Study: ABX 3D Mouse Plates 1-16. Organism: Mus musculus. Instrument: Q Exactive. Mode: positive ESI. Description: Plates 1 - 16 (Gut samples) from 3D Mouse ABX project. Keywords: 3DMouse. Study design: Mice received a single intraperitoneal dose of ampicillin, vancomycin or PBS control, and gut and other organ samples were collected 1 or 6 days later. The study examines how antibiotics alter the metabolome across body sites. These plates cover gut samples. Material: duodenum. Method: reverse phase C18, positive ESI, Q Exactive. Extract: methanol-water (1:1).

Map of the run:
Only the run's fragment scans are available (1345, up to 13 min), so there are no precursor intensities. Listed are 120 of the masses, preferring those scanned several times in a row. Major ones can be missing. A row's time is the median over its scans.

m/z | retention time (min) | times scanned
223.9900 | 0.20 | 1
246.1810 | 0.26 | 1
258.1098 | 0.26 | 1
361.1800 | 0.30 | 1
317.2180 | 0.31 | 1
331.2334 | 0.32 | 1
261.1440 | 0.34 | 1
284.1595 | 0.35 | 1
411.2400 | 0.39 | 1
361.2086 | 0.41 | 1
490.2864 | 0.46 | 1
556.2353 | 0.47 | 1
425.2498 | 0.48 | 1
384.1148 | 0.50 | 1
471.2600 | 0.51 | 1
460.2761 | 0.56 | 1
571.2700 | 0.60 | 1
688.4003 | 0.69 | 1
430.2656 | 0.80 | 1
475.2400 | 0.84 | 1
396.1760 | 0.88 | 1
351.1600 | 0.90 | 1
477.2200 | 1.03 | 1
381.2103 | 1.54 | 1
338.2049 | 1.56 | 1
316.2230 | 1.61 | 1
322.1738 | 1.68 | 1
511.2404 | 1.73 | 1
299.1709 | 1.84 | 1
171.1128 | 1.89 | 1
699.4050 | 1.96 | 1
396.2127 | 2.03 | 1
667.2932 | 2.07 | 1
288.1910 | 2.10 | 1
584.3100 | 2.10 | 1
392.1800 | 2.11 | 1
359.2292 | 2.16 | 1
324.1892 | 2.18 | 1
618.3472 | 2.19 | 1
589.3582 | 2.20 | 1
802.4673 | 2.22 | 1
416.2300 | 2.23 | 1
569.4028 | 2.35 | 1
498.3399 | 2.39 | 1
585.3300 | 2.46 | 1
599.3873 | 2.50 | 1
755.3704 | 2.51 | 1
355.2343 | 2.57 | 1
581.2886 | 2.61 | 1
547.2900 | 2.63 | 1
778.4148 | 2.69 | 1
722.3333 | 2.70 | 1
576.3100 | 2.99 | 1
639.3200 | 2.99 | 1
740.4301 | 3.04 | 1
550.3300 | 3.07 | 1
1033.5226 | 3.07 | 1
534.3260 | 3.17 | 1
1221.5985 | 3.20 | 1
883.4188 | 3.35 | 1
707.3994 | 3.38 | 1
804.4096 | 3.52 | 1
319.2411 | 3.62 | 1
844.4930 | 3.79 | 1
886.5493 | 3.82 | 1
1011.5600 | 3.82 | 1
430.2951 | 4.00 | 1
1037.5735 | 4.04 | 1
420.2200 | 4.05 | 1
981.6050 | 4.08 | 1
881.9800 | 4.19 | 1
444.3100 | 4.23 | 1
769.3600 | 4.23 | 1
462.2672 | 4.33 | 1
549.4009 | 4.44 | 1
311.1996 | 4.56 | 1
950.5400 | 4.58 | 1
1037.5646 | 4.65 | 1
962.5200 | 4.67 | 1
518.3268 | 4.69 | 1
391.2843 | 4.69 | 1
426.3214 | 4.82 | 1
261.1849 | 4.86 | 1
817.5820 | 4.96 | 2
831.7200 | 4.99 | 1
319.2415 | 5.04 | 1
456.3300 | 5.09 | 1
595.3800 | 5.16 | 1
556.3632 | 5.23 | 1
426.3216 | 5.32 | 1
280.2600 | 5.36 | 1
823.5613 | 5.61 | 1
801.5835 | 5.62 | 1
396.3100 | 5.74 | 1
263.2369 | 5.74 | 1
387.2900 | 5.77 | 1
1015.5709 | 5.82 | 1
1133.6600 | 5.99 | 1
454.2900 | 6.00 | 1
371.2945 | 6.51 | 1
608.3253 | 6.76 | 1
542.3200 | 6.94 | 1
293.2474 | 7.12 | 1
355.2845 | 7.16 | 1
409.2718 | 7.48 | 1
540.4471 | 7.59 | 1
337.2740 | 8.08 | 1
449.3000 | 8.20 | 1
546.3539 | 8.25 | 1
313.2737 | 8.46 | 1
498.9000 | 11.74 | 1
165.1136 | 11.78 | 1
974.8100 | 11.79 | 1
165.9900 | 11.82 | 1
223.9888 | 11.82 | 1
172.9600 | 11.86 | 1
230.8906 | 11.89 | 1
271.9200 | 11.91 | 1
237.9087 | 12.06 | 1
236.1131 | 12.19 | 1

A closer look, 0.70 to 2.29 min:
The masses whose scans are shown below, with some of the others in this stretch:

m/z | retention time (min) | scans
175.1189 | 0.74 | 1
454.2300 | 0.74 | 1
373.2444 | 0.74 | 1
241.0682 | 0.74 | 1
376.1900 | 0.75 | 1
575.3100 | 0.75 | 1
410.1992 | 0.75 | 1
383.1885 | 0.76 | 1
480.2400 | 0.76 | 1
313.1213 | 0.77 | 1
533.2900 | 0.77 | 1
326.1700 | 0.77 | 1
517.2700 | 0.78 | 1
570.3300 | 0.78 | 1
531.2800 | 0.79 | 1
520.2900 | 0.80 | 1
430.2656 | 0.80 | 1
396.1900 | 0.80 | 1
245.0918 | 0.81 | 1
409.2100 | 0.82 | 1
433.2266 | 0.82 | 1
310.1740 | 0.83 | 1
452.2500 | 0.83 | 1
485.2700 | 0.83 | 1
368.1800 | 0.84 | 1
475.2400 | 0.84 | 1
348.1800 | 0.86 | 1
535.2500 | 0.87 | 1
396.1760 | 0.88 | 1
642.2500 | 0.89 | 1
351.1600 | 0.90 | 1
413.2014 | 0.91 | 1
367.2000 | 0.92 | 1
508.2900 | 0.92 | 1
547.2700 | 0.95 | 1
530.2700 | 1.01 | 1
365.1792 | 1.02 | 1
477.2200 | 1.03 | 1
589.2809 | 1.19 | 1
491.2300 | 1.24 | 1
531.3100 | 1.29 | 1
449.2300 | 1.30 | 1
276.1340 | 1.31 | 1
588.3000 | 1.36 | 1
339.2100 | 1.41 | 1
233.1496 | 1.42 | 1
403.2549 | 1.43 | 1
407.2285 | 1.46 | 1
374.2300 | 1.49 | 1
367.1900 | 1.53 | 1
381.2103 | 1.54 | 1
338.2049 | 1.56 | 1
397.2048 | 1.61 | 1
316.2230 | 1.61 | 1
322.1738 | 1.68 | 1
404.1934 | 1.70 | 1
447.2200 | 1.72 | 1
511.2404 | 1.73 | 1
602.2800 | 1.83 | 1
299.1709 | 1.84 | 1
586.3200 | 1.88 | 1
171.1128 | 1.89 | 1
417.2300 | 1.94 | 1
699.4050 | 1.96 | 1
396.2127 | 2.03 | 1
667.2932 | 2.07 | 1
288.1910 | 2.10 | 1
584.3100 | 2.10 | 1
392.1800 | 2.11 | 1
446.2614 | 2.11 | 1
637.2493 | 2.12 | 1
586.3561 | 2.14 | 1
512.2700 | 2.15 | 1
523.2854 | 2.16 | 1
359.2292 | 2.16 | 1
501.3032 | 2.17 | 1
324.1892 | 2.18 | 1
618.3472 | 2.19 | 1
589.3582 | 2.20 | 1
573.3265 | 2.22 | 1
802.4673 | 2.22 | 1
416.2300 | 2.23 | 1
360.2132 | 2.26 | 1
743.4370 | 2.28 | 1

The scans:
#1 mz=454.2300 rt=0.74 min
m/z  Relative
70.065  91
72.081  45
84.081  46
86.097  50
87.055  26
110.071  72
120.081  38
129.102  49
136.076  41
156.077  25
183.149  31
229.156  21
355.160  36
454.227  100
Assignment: Tentative composition C20H32N5O7+. This ion alone may not settle the call.
Assigned peaks: 454.227: C20H32N5O7+ precursor; 355.160: C15H23N4O6+; 183.149: C10H19N2O+; 156.077: C6H10N3O2+; 136.076: C8H10NO+; 120.081: C8H10N+; 110.071: C5H8N3+; 87.055: C3H7N2O+; 86.097: C5H12N+; 84.081: C5H10N+; 72.081: C4H10N+; 70.065: C4H8N+

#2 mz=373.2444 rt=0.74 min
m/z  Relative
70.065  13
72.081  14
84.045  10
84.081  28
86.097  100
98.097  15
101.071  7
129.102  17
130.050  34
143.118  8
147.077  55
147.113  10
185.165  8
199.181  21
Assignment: Tentatively Ile-Ile-Gln, CCC(C)C(N)C(=O)NC(C(=O)NC(CCC(N)=O)C(=O)O)C(C)CC or a related isomer (C17H32N4O5, [M+H]+).
Assigned peaks: 199.181: C11H23N2O+; 185.165: C10H21N2O+; 147.113: C6H15N2O2+; 147.077: C5H11N2O3+; 143.118: C7H15N2O+; 130.050: C5H8NO3+; 101.071: C4H9N2O+; 98.097: C6H12N+; 86.097: C5H12N+; 84.081: C5H10N+; 84.045: C4H6NO+; 72.081: C4H10N+; 70.065: C4H8N+
Ranked candidates for C17H32N4O5 [M+H]+: Ile-Ile-Gln, CCC(C)C(N)C(=O)NC(C(=O)NC(CCC(N)=O)C(=O)O)C(C)CC: 0.16; Ile-Leu-Gln, CCC(C)C(N)C(=O)NC(CC(C)C)C(=O)NC(CCC(N)=O)C(=O)O: 0.05; Leu-Ile-Gln, CCC(C)C(NC(=O)C(N)CC(C)C)C(=O)NC(CCC(N)=O)C(=O)O: 0.04; Leu-Leu-Gln, CC(C)CC(N)C(=O)NC(CC(C)C)C(=O)NC(CCC(N)=O)C(=O)O: 0.04; not listed: 0.71

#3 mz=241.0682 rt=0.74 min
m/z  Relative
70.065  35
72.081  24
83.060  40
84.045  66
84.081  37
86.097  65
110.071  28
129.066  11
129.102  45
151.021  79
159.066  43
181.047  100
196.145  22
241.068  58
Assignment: Precursor loses C2H4O2 to 181.047. Fragments with one fitting formula: 129.066 C5H9N2O2+, 110.071 C5H8N3+, 84.045 C4H6NO+, 83.060 C4H7N2+, 70.065 C4H8N+.

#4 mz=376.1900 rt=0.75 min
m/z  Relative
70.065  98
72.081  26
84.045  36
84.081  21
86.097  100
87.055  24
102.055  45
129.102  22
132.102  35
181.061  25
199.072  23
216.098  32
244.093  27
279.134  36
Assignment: Formula candidates: C16H30N3O5S+, score 0.56. Top candidate: [M+H]+ of C16H29N3O5S. Assuming C16H30N3O5S+: peaks explained: 279.134 C14H19N2O4+, 244.093 C9H14N3O5+, 216.098 C8H14N3O4+, 199.072 C8H11N2O4+, 181.061 C8H9N2O3+, 132.102 C6H14NO2+, 102.055 C4H8NO2+, 87.055 C3H7N2O+, 86.097 C5H12N+, 84.081 C5H10N+, 84.045 C4H6NO+, 72.081 C4H10N+, 70.065 C4H8N+.

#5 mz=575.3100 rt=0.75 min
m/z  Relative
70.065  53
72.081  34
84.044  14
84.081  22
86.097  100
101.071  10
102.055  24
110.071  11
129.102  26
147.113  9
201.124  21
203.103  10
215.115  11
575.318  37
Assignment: Fragments with one fitting formula: 147.113 C6H15N2O2+, 110.071 C5H8N3+, 102.055 C4H8NO2+, 101.071 C4H9N2O+, 86.097 C5H12N+, 84.081 C5H10N+, 84.044 C4H6NO+, 72.081 C4H10N+, 70.065 C4H8N+.

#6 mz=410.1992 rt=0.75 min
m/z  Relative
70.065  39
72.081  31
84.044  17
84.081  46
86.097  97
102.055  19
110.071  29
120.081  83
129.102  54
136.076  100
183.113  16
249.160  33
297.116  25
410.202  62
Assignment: Tentative composition C16H29N5NaO6+. This ion alone may not settle the call.
Assigned peaks: 410.202: C16H29N5NaO6+ precursor; 297.116: C10H18N4NaO5+; 249.160: C14H21N2O2+; 183.113: C9H15N2O2+; 136.076: C8H10NO+; 120.081: C8H10N+; 110.071: C5H8N3+; 102.055: C4H8NO2+; 86.097: C5H12N+; 84.081: C5H10N+; 84.044: C4H6NO+; 72.081: C4H10N+; 70.065: C4H8N+

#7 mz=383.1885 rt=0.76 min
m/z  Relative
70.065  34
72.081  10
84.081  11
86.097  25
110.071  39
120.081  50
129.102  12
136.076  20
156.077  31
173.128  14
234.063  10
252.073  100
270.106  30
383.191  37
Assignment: Tentative composition C15H28N4NaO6+.
Assigned peaks: 383.191: C15H28N4NaO6+ precursor; 270.106: C9H17N3NaO5+; 252.073: C9H13N2NaO5+•; 173.128: C8H17N2O2+; 156.077: C6H10N3O2+; 136.076: C8H10NO+; 120.081: C8H10N+; 110.071: C5H8N3+; 86.097: C5H12N+; 84.081: C5H10N+; 72.081: C4H10N+; 70.065: C4H8N+

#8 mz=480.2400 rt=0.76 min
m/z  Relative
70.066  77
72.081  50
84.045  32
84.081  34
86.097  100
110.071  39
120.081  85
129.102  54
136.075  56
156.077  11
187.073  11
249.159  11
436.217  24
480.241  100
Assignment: Fragments with one fitting formula: 156.077 C6H10N3O2+, 120.081 C8H10N+, 110.071 C5H8N3+, 86.097 C5H12N+, 84.081 C5H10N+, 84.045 C4H6NO+, 72.081 C4H10N+, 70.066 C4H8N+.

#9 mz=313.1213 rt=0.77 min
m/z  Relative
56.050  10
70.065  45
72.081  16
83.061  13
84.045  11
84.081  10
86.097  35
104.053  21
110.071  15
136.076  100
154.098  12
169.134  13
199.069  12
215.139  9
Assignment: C14H21N2O4S+; most likely C14H20N2O4S as [M+H]+. No structure assigned.
Assigned peaks: 215.139: C10H19N2O3+; 169.134: C9H17N2O+; 136.076: C8H10NO+; 104.053: C4H10NS+; 86.097: C5H12N+; 84.081: C5H10N+; 84.045: C4H6NO+; 83.061: C4H7N2+; 72.081: C4H10N+; 70.065: C4H8N+; 56.050: C3H6N+
Ranked candidates for C14H20N2O4S [M+H]+: Methionyl-tyrosine, CSCCC(N)C(=O)NC(Cc1ccc(O)cc1)C(=O)O: 0.49; Tyr-Met, CSCCC(NC(=O)C(N)Cc1ccc(O)cc1)C(=O)O: 0.04; not listed: 0.47

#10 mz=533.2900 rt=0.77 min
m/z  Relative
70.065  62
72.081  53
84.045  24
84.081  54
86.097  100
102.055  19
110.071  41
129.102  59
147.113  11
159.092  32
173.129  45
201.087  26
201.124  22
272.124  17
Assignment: Fragments with one fitting formula: 173.129 C8H17N2O2+, 159.092 C10H11N2+, 147.113 C6H15N2O2+, 110.071 C5H8N3+, 102.055 C4H8NO2+, 86.097 C5H12N+, 84.081 C5H10N+, 84.045 C4H6NO+, 72.081 C4H10N+, 70.065 C4H8N+.

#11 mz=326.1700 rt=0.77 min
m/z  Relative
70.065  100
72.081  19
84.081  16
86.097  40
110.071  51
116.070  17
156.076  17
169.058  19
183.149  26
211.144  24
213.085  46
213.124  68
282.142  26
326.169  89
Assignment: C13H25N3NaO5+; most likely C13H25N3O5 as [M+Na]+. No structure assigned.
Assigned peaks: 326.169: C13H25N3NaO5+ precursor; 282.142: C11H21N3NaO4+; 213.124: C10H17N2O3+; 213.085: C7H14N2NaO4+; 211.144: C11H19N2O2+; 183.149: C10H19N2O+; 169.058: C5H10N2NaO3+; 156.076: C6H10N3O2+; 116.070: C5H10NO2+; 110.071: C5H8N3+; 86.097: C5H12N+; 84.081: C5H10N+; 72.081: C4H10N+; 70.065: C4H8N+

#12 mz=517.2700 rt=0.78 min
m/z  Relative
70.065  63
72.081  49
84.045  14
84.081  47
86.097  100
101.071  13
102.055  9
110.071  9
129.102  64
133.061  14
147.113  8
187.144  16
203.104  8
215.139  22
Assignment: Fragments with one fitting formula: 147.113 C6H15N2O2+, 110.071 C5H8N3+, 102.055 C4H8NO2+, 101.071 C4H9N2O+, 86.097 C5H12N+, 84.081 C5H10N+, 84.045 C4H6NO+, 72.081 C4H10N+, 70.065 C4H8N+. Formula candidates: C31H37N2O5+, score 0.40.

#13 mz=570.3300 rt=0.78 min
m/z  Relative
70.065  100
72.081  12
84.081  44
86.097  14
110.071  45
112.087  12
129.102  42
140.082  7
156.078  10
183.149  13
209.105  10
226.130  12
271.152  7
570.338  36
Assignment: Tentative composition C29H48NO10+. This spectrum alone may not be enough to confirm it.

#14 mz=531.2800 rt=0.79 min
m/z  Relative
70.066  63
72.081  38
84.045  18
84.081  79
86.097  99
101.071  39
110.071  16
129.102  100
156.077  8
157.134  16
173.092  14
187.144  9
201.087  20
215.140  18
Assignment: Fragments with one fitting formula: 173.092 C7H13N2O3+, 157.134 C8H17N2O+, 156.077 C6H10N3O2+, 110.071 C5H8N3+, 101.071 C4H9N2O+, 86.097 C5H12N+, 84.081 C5H10N+, 84.045 C4H6NO+, 72.081 C4H10N+, 70.066 C4H8N+.

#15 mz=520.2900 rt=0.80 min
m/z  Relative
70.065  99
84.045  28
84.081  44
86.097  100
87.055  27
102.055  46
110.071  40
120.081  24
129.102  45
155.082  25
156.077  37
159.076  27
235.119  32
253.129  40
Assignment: Fragments with one fitting formula: 159.076 C6H11N2O3+, 156.077 C6H10N3O2+, 155.082 C7H11N2O2+, 120.081 C8H10N+, 110.071 C5H8N3+, 102.055 C4H8NO2+, 87.055 C3H7N2O+, 86.097 C5H12N+, 84.081 C5H10N+, 84.045 C4H6NO+, 70.065 C4H8N+.

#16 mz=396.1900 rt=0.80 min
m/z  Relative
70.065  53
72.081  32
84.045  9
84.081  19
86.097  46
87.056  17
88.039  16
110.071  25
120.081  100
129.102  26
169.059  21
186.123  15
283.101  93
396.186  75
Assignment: Fragments with one fitting formula: 120.081 C8H10N+, 110.071 C5H8N3+, 88.039 C3H6NO2+, 87.056 C3H7N2O+, 86.097 C5H12N+, 84.081 C5H10N+, 84.045 C4H6NO+, 72.081 C4H10N+, 70.065 C4H8N+.

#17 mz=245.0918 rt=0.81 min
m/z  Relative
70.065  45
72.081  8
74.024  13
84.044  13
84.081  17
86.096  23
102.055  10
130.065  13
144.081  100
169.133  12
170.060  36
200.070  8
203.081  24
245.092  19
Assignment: Tentative composition C13H13N2O3+. A better scan would help confirm this.
Assigned peaks: 245.092: C13H13N2O3+ precursor; 203.081: C11H11N2O2+; 200.070: C12H10NO2+; 170.060: C11H8NO+; 144.081: C10H10N+; 130.065: C9H8N+; 102.055: C4H8NO2+; 84.044: C4H6NO+; 74.024: C2H4NO2+; 70.065: C4H8N+
Ranked candidates for C13H12N2O3 [M+H]+: 2-[2-(1H-indol-3-yl)-4-oxoazetidin-1-yl]acetic acid, O=C(O)CN1C(=O)CC1c1c[nH]c2ccccc12: 0.10; O=Cn1c2c(c3ccccc31)CC(C(=O)O)NC2: 0.07; not listed: 0.83

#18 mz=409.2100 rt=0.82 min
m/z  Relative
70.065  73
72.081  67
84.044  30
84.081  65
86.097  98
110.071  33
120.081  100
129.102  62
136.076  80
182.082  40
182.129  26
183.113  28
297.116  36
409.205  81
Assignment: Fragments with one fitting formula: 136.076 C8H10NO+, 120.081 C8H10N+, 110.071 C5H8N3+, 86.097 C5H12N+, 84.081 C5H10N+, 84.044 C4H6NO+, 72.081 C4H10N+, 70.065 C4H8N+. Formula candidates: C16H33N4O6S+, score 0.08.

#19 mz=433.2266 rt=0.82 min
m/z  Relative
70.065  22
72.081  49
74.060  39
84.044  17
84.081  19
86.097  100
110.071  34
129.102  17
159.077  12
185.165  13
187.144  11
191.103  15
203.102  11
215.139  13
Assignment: Tentative composition C18H33N4O8+.
Assigned peaks: 215.139: C10H19N2O3+; 203.102: C8H15N2O4+; 191.103: C7H15N2O4+; 187.144: C9H19N2O2+; 185.165: C10H21N2O+; 159.077: C6H11N2O3+; 110.071: C5H8N3+; 86.097: C5H12N+; 84.081: C5H10N+; 84.044: C4H6NO+; 74.060: C3H8NO+; 72.081: C4H10N+; 70.065: C4H8N+

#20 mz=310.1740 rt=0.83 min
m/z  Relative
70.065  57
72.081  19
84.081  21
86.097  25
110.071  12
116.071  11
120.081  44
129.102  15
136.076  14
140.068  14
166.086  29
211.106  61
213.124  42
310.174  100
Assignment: C13H25N3NaO4+; most likely C13H25N3O4 as [M+Na]+. No structure assigned.
Assigned peaks: 310.174: C13H25N3NaO4+ precursor; 213.124: C10H17N2O3+; 211.106: C8H16N2NaO3+; 166.086: C9H12NO2+; 140.068: C5H11NNaO2+; 136.076: C8H10NO+; 120.081: C8H10N+; 116.071: C5H10NO2+; 110.071: C5H8N3+; 86.097: C5H12N+; 84.081: C5H10N+; 72.081: C4H10N+; 70.065: C4H8N+

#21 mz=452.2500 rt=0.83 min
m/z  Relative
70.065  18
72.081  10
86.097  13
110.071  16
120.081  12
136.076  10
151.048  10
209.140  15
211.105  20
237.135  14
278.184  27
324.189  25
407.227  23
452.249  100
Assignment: C19H35N5NaO6+; most likely C19H35N5O6 as [M+Na]+. No structure assigned.
Assigned peaks: 452.249: C19H35N5NaO6+ precursor; 407.227: C18H32N4NaO5+; 324.189: C14H27N3NaO4+; 278.184: C13H25N3NaO2+; 237.135: C11H17N4O2+; 211.105: C8H16N2NaO3+; 209.140: C10H17N4O+; 151.048: C5H8N2NaO2+; 136.076: C8H10NO+; 120.081: C8H10N+; 110.071: C5H8N3+; 86.097: C5H12N+; 72.081: C4H10N+; 70.065: C4H8N+

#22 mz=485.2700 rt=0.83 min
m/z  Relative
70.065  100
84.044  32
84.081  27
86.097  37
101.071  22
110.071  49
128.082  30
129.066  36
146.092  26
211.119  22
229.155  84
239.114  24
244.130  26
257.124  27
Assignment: C21H37N6O7+; most likely C21H36N6O7 as [M+H]+. No structure assigned. Likely class: Polypeptides.
Assigned peaks: 257.124: C10H17N4O4+; 244.130: C10H18N3O4+; 239.114: C10H15N4O3+; 229.155: C11H21N2O3+; 211.119: C9H15N4O2+; 146.092: C5H12N3O2+; 129.066: C5H9N2O2+; 128.082: C5H10N3O+; 110.071: C5H8N3+; 101.071: C4H9N2O+; 86.097: C5H12N+; 84.081: C5H10N+; 84.044: C4H6NO+; 70.065: C4H8N+
Ranked candidates for C21H36N6O7 [M+H]+: CCC(C)C(NC(=O)C1CCCN1C(=O)C(CCC(N)=O)NC(=O)C(N)CCC(N)=O)C(=O)O (in silico): 0.11; CC(C)CC(NC(=O)C1CCCN1C(=O)C(CCC(N)=O)NC(=O)C(N)CCC(N)=O)C(=O)O (in silico): 0.06; not listed: 0.83

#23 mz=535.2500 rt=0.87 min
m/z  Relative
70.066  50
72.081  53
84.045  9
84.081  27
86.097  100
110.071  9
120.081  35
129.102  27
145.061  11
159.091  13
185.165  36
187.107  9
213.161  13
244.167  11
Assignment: Ion formula C24H35N6O8+; adduct and structure open. This ion alone may not settle the call.
Assigned peaks: 213.161: C11H21N2O2+; 185.165: C10H21N2O+; 159.091: C10H11N2+; 145.061: C5H9N2O3+; 120.081: C8H10N+; 110.071: C5H8N3+; 86.097: C5H12N+; 84.081: C5H10N+; 84.045: C4H6NO+; 72.081: C4H10N+; 70.066: C4H8N+

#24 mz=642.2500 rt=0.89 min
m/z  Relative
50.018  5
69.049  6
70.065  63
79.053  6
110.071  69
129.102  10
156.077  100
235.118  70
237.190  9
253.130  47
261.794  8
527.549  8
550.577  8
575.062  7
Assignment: C29H36N7O10+; most likely C29H35N7O10 as [M+H]+. No structure assigned. Likely class: Polypeptides.
Assigned peaks: 253.130: C11H17N4O3+; 156.077: C6H10N3O2+; 110.071: C5H8N3+; 79.053: C6H7+; 70.065: C4H8N+
Ranked candidates for C29H35N7O10 [M+H]+: O=C(O)CC(NC(=O)C(Cc1ccc(O)cc1)NC(=O)C1CCC(=O)N1)C(=O)N1CCCC1C(=O)NC(Cc1cnc[nH]1)C(=O)O (in silico): 0.15; O=C(O)CC(NC(=O)C1CCC(=O)N1)C(=O)NC(Cc1ccc(O)cc1)C(=O)N1CCCC1C(=O)NC(Cc1cnc[nH]1)C(=O)O (in silico): 0.08; not listed: 0.77

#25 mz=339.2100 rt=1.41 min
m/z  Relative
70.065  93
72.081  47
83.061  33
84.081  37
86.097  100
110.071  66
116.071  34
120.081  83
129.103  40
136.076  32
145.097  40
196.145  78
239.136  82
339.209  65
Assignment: Fragments with one fitting formula: 145.097 C6H13N2O2+, 136.076 C8H10NO+, 120.081 C8H10N+, 116.071 C5H10NO2+, 110.071 C5H8N3+, 86.097 C5H12N+, 84.081 C5H10N+, 83.061 C4H7N2+, 72.081 C4H10N+, 70.065 C4H8N+. Formula candidates: C18H31N2O2S+, score 0.12.

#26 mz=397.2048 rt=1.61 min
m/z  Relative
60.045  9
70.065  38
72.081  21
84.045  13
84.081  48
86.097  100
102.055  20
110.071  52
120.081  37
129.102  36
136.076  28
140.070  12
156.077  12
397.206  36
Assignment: C16H30N4NaO6+; most likely C16H30N4O6 as [M+Na]+. No structure assigned. This ion alone may not settle the call.
Assigned peaks: 397.206: C16H30N4NaO6+ precursor; 156.077: C6H10N3O2+; 140.070: C7H10NO2+; 136.076: C8H10NO+; 120.081: C8H10N+; 110.071: C5H8N3+; 102.055: C4H8NO2+; 86.097: C5H12N+; 84.081: C5H10N+; 84.045: C4H6NO+; 72.081: C4H10N+; 70.065: C4H8N+; 60.045: C2H6NO+

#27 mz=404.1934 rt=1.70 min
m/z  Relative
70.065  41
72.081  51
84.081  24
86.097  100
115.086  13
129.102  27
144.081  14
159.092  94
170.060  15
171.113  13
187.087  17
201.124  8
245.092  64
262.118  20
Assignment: C19H26N5O5+; most likely C19H25N5O5 as [M+H]+. No structure assigned.
Assigned peaks: 262.118: C13H16N3O3+; 245.092: C13H13N2O3+; 201.124: C9H17N2O3+; 187.087: C11H11N2O+; 171.113: C8H15N2O2+; 170.060: C11H8NO+; 159.092: C10H11N2+; 144.081: C10H10N+; 115.086: C5H11N2O+; 86.097: C5H12N+; 84.081: C5H10N+; 72.081: C4H10N+; 70.065: C4H8N+
Ranked candidates for C19H25N5O5 [M+H]+: CC(N)C(=O)NC(C)C(=O)NC(Cc1c[nH]c2ccccc12)C(=O)NCC(=O)O (in silico): 0.14; not listed: 0.86

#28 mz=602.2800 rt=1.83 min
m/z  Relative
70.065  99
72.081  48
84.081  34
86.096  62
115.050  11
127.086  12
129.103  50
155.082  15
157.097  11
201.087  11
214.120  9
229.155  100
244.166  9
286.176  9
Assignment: C24H40N7O11+; most likely C24H39N7O11 as [M+H]+. No structure assigned. A better scan would help confirm this.
Assigned peaks: 286.176: C13H24N3O4+; 244.166: C11H22N3O3+; 229.155: C11H21N2O3+; 201.087: C8H13N2O4+; 157.097: C7H13N2O2+; 155.082: C7H11N2O2+; 127.086: C6H11N2O+; 115.050: C4H7N2O2+; 86.096: C5H12N+; 84.081: C5H10N+; 72.081: C4H10N+; 70.065: C4H8N+

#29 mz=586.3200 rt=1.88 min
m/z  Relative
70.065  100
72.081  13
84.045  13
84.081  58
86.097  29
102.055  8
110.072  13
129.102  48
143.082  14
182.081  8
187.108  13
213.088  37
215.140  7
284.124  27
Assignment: C25H44N7O9+; most likely C25H43N7O9 as [M+H]+. No structure assigned.
Assigned peaks: 284.124: C12H18N3O5+; 215.140: C10H19N2O3+; 187.108: C8H15N2O3+; 182.081: C9H12NO3+; 143.082: C6H11N2O2+; 110.072: C5H8N3+; 102.055: C4H8NO2+; 86.097: C5H12N+; 84.081: C5H10N+; 84.045: C4H6NO+; 72.081: C4H10N+; 70.065: C4H8N+
Ranked candidates for C25H43N7O9 [M+H]+: CC(NC(=O)C(CC(=O)O)NC(=O)C1CCCN1)C(=O)NC(C(=O)NC(CCCCN)C(=O)NCC(=O)O)C(C)C (in silico): 0.11; not listed: 0.89

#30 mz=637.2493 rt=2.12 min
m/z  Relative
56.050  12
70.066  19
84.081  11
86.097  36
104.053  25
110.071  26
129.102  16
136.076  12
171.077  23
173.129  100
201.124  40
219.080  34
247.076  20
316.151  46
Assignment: C24H41N6O12S+; most likely C24H40N6O12S as [M+H]+. No structure assigned. Likely class: Carboxylic acids and derivatives.
Assigned peaks: 316.151: C13H22N3O6+; 201.124: C9H17N2O3+; 173.129: C8H17N2O2+; 171.077: C7H11N2O3+; 136.076: C8H10NO+; 110.071: C5H8N3+; 104.053: C4H10NS+; 86.097: C5H12N+; 84.081: C5H10N+; 70.066: C4H8N+; 56.050: C3H6N+
Ranked candidates for C24H40N6O12S [M+H]+: CSCCC(NC(=O)C(CC(=O)O)NC(=O)C(CC(C)C)NC(=O)C(N)CO)C(=O)NC(CC(=O)O)C(=O)NCC(=O)O (in silico): 0.19; not listed: 0.81

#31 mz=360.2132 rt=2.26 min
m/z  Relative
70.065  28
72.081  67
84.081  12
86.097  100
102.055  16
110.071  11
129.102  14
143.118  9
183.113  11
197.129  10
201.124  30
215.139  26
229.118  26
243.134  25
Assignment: C16H30N3O6+; most likely C16H29N3O6 as [M+H]+. No structure assigned.
Assigned peaks: 243.134: C11H19N2O4+; 229.118: C10H17N2O4+; 215.139: C10H19N2O3+; 201.124: C9H17N2O3+; 197.129: C10H17N2O2+; 183.113: C9H15N2O2+; 143.118: C7H15N2O+; 110.071: C5H8N3+; 102.055: C4H8NO2+; 86.097: C5H12N+; 84.081: C5H10N+; 72.081: C4H10N+; 70.065: C4H8N+
Ranked candidates for C16H29N3O6 [M+H]+: Val-Glu-Leu, CC(C)CC(NC(=O)C(CCC(=O)O)NC(=O)C(N)C(C)C)C(=O)O: 0.06; Glu-Val-Leu, CC(C)CC(NC(=O)C(NC(=O)C(N)CCC(=O)O)C(C)C)C(=O)O: 0.04; not listed: 0.90

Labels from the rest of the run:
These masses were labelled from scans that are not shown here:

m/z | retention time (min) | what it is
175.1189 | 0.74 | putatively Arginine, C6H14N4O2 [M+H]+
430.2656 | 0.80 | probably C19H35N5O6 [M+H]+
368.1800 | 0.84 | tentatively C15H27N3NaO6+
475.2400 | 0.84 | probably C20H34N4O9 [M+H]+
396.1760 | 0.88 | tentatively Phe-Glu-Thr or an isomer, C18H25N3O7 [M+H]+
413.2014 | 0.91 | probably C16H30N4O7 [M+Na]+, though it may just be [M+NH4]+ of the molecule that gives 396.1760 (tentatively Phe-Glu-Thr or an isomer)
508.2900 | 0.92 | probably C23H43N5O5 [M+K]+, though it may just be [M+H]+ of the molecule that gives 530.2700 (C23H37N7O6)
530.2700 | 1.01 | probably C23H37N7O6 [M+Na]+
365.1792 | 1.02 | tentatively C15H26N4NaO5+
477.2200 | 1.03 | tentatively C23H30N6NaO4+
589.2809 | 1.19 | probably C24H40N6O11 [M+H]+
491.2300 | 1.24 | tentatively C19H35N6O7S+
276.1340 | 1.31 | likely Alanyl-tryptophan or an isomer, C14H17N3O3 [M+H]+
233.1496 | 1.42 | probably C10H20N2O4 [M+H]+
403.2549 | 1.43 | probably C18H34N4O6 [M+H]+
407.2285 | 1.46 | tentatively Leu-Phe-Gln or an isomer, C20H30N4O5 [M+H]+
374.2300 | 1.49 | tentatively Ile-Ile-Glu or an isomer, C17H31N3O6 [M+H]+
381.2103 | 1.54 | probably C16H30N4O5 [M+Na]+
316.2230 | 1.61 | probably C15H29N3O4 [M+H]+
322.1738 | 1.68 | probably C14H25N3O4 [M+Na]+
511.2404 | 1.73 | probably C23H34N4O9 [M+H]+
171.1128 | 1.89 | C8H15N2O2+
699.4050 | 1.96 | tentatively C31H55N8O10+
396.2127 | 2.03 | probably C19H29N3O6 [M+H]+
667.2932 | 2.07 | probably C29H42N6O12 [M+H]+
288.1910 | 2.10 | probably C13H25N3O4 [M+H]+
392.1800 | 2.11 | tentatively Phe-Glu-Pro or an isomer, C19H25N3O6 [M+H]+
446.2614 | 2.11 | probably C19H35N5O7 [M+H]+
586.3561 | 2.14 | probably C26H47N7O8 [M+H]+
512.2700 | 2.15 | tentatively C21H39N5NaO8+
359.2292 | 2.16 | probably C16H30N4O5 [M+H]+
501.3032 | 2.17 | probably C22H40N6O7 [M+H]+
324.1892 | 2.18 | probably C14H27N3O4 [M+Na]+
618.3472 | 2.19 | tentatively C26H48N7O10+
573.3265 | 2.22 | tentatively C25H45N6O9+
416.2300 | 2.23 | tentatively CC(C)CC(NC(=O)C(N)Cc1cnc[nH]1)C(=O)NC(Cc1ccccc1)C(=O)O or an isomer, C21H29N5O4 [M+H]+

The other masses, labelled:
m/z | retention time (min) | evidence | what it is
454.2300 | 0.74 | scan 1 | tentatively C20H32N5O7+
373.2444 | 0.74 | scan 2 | tentatively Ile-Ile-Gln or an isomer, C17H32N4O5 [M+H]+
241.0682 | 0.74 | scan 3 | unassigned
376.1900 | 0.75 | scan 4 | unassigned
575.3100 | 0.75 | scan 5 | unassigned
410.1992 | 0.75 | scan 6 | tentatively C16H29N5NaO6+
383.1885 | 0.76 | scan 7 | tentatively C15H28N4NaO6+
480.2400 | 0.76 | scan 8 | unassigned
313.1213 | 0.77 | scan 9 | probably C14H20N2O4S [M+H]+
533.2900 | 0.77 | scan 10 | unassigned
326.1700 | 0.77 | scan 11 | probably C13H25N3O5 [M+Na]+
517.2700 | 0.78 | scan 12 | unassigned
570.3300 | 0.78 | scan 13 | tentatively C29H48NO10+
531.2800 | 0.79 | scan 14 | unassigned
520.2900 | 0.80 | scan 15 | unassigned
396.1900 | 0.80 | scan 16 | unassigned
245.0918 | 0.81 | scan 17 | tentatively C13H13N2O3+
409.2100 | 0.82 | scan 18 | unassigned
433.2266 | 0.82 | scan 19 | tentatively C18H33N4O8+
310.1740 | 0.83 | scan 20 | probably C13H25N3O4 [M+Na]+
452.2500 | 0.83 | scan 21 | probably C19H35N5O6 [M+Na]+
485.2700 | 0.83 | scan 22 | probably C21H36N6O7 [M+H]+
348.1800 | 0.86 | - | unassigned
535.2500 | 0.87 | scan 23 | probably C24H35N6O8+
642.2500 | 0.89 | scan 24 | probably C29H35N7O10 [M+H]+
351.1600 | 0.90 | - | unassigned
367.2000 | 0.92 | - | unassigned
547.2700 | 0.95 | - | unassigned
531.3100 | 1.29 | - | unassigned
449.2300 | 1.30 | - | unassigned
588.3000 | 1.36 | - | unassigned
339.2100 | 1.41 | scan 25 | unassigned
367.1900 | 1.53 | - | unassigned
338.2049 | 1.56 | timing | probably [M+Na]+ of the molecule that gives 316.2230 (C15H29N3O4)
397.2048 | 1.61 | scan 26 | probably C16H30N4O6 [M+Na]+
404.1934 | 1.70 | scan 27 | probably C19H25N5O5 [M+H]+
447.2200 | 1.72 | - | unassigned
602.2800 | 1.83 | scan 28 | probably C24H39N7O11 [M+H]+
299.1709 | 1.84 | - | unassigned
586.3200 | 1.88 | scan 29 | probably C25H43N7O9 [M+H]+
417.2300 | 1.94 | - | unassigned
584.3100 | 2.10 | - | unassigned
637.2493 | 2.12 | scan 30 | probably C24H40N6O12S [M+H]+
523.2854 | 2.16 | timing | probably [M+Na]+ of the molecule that gives 501.3032 (C22H40N6O7)
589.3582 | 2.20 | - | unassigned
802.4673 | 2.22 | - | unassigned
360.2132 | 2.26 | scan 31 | probably C16H29N3O6 [M+H]+
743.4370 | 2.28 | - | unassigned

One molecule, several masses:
- At 1.61 min, 2 masses probably come from one molecule, C15H29N3O4: 316.2230 [M+H]+ and 338.2049 [M+Na]+.
- At 2.17 min, 2 masses probably come from one molecule, C22H40N6O7: 501.3032 [M+H]+ and 523.2854 [M+Na]+.